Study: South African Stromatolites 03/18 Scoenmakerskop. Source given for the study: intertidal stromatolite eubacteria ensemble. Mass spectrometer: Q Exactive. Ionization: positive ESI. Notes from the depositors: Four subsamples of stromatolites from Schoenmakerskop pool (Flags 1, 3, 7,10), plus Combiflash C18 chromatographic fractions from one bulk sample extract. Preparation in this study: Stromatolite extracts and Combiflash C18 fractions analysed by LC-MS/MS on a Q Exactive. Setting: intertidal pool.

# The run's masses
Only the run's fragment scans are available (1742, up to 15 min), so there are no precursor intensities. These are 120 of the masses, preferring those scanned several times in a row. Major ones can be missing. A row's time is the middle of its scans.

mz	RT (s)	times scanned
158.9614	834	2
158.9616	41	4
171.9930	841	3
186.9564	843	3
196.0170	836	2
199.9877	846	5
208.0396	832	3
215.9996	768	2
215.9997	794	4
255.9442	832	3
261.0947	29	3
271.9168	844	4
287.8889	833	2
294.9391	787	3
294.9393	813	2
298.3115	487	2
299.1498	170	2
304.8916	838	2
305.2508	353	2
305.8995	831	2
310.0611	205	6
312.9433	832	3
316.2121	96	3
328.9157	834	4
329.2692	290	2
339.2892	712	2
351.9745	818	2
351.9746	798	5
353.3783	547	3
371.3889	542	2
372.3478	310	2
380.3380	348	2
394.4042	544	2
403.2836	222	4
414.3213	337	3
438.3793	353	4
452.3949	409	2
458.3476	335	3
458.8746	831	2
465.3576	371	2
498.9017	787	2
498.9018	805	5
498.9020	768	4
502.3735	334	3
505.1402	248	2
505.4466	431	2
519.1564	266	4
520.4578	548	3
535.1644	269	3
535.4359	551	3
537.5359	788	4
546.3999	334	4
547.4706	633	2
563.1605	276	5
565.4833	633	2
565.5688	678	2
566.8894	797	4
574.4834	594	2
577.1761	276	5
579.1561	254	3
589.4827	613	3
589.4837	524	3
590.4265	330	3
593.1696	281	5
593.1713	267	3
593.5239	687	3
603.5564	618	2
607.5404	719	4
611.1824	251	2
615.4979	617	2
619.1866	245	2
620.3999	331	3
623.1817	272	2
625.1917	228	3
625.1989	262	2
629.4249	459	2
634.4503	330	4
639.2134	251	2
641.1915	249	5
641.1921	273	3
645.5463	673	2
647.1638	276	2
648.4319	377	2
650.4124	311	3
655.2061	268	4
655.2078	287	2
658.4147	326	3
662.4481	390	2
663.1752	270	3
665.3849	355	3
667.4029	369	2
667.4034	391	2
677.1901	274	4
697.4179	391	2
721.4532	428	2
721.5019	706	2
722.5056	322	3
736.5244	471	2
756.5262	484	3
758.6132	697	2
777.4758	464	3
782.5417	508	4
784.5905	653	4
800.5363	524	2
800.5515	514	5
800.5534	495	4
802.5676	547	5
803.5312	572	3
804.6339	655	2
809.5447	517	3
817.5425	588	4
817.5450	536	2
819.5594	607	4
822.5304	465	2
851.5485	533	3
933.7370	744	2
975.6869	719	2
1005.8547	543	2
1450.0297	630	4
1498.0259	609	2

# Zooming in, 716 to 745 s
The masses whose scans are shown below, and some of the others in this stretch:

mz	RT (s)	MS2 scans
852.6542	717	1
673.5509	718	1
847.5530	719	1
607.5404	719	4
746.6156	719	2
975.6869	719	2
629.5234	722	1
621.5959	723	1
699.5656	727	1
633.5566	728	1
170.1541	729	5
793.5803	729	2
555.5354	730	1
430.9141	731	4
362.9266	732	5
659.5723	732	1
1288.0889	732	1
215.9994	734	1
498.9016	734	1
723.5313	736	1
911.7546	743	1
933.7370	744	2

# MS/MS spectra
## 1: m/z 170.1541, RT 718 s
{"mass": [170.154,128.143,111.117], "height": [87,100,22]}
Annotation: Likely formula C10H19NO ([M+H]+, ion C10H20NO+).
Assigned peaks:
  111.117 = C8H15+ (loss of C2H5NO)
  128.143 = C8H18N+ (loss of C2H2O)
  170.154 = precursor

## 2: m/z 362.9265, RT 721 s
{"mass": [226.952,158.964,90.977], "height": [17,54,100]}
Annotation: Likely salt cluster ion.

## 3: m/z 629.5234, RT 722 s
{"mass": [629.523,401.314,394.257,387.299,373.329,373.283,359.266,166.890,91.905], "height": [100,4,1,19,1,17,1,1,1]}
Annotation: Composition C37H70N2NaO4+; not identified further. Another ion of the same compound would help confirm this.
Assigned peaks:
  359.266 = C20H36N2NaO2+
  373.283 = C21H38N2NaO2+
  387.299 = C22H40N2NaO2+
  401.314 = C23H42N2NaO2+
  629.523 = precursor

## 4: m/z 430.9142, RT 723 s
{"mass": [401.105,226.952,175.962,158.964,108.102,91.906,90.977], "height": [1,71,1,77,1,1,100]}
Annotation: Likely salt cluster ion.

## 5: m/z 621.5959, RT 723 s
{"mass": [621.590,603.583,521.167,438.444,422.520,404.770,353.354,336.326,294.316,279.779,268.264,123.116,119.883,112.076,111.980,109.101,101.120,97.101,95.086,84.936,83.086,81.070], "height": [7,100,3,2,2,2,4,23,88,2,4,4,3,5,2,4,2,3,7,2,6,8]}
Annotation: Ranked ion formulas (unconfirmed): C39H77N2O3+, score 0.41. Small ions: 95.086 C7H11+, 83.086 C6H11+, 81.070 C6H9+.

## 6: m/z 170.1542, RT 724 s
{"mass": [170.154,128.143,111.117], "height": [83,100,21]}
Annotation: Likely formula C10H19NO ([M+H]+, ion C10H20NO+).
Assigned peaks:
  111.117 = C8H15+ (loss of C2H5NO)
  128.143 = C8H18N+ (loss of C2H2O)
  170.154 = precursor

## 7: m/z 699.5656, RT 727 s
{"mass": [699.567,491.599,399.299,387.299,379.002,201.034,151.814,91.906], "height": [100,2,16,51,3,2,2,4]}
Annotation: Tentative composition C41H76N2NaO5+. Another ion of the same compound would help confirm this.
Assigned peaks:
  387.299 = C22H40N2NaO2+
  399.299 = C23H40N2NaO2+
  699.567 = precursor

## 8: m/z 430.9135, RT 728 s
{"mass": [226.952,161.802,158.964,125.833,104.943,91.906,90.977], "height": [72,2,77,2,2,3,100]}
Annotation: Likely salt cluster ion.

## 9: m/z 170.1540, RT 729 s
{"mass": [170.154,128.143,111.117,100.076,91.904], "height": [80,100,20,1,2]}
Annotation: Likely formula C10H19NO ([M+H]+, ion C10H20NO+).
Assigned peaks:
  111.117 = C8H15+ (loss of C2H5NO)
  128.143 = C8H18N+ (loss of C2H2O)
  170.154 = precursor

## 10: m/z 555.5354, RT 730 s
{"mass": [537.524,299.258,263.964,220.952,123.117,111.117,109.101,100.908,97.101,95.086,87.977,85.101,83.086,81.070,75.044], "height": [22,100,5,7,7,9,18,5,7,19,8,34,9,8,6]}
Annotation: Composition C35H71O4+; not identified further.
Assigned peaks:
  75.044 = C3H7O2+
  81.070 = C6H9+
  83.086 = C6H11+
  85.101 = C6H13+
  95.086 = C7H11+
  97.101 = C7H13+
  109.101 = C8H13+
  111.117 = C8H15+
  123.117 = C9H15+
  299.258 = C18H35O3+
  537.524 = C35H69O3+ (loss of H2O)

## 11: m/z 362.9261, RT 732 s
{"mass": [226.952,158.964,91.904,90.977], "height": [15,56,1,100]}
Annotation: Likely salt cluster ion.

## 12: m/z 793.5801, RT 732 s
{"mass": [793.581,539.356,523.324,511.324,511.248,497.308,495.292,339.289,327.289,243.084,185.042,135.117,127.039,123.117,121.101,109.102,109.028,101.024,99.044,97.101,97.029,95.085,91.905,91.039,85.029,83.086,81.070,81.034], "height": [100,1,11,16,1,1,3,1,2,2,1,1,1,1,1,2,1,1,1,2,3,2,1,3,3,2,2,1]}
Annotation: Small ions: 135.117 C10H15+, 127.039 C6H7O3+, 123.117 C9H15+, 121.101 C9H13+, 109.102 C8H13+, 101.024 C4H5O3+, 97.101 C7H13+, 97.029 C5H5O2+, 95.085 C7H11+, 91.039 C3H7O3+, 85.029 C4H5O2+, 83.086 C6H11+, 81.070 C6H9+, 81.034 C5H5O+.

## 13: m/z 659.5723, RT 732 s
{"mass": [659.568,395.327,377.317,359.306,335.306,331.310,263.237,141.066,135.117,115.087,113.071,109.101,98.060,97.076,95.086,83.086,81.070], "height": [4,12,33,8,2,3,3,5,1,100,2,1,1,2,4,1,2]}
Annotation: Tentative composition C41H75N2O4+. Another ion of the same compound would help confirm this.
Assigned peaks:
  115.087 = C5H11N2O+
  141.066 = C6H9N2O2+
  359.306 = C23H39N2O+
  377.317 = C23H41N2O2+
  395.327 = C23H43N2O3+
  659.568 = precursor

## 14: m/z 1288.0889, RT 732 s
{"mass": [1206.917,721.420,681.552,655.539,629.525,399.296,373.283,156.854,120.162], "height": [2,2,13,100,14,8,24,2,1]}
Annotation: Tentative composition C78H144N4NaO8+. Another ion of the same compound would help confirm this. Some main peaks are unassigned, so the spectrum may be mixed.

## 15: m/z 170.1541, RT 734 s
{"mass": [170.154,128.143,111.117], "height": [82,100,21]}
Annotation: Likely formula C10H19NO ([M+H]+, ion C10H20NO+).
Assigned peaks:
  111.117 = C8H15+ (loss of C2H5NO)
  128.143 = C8H18N+ (loss of C2H2O)
  170.154 = precursor

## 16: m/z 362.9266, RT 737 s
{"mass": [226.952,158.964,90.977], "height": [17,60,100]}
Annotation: Likely salt cluster ion.

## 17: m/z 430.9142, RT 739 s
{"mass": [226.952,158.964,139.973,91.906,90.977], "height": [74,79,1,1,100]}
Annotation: Likely salt cluster ion.

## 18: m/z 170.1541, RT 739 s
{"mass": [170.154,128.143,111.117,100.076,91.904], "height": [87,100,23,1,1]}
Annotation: Likely formula C10H19NO ([M+H]+, ion C10H20NO+).
Assigned peaks:
  111.117 = C8H15+ (loss of C2H5NO)
  128.143 = C8H18N+ (loss of C2H2O)
  170.154 = precursor

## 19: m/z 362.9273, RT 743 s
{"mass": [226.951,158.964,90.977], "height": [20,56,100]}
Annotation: Likely salt cluster ion.

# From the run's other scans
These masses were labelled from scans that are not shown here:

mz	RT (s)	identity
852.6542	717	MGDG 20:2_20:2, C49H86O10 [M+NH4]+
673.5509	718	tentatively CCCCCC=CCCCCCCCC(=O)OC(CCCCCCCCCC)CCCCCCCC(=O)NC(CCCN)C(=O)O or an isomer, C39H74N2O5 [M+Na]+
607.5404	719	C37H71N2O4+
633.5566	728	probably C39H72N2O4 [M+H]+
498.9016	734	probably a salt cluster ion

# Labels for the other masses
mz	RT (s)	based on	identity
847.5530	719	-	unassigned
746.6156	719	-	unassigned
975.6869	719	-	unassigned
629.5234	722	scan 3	probably C37H70N2NaO4+
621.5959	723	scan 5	unassigned
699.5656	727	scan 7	tentatively C41H76N2NaO5+
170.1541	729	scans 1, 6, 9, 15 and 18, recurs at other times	probably C10H19NO [M+H]+ (perhaps background, or a peak's tail)
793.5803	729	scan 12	unassigned
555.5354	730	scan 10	C35H71O4+
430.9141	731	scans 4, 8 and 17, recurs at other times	probably a salt cluster ion (perhaps background, or a peak's tail)
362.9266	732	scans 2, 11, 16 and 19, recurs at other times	probably a salt cluster ion (perhaps background, or a peak's tail)
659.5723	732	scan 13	tentatively C41H75N2O4+
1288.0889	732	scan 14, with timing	probably [2M+Na]+ of the molecule that gives 633.5566 (C39H72N2O4)
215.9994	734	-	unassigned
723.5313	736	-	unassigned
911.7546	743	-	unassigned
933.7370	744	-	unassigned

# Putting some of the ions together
- At 728 s, 2 masses probably come from one molecule, C39H72N2O4: 633.5566 [M+H]+ and 1288.0889 [2M+Na]+.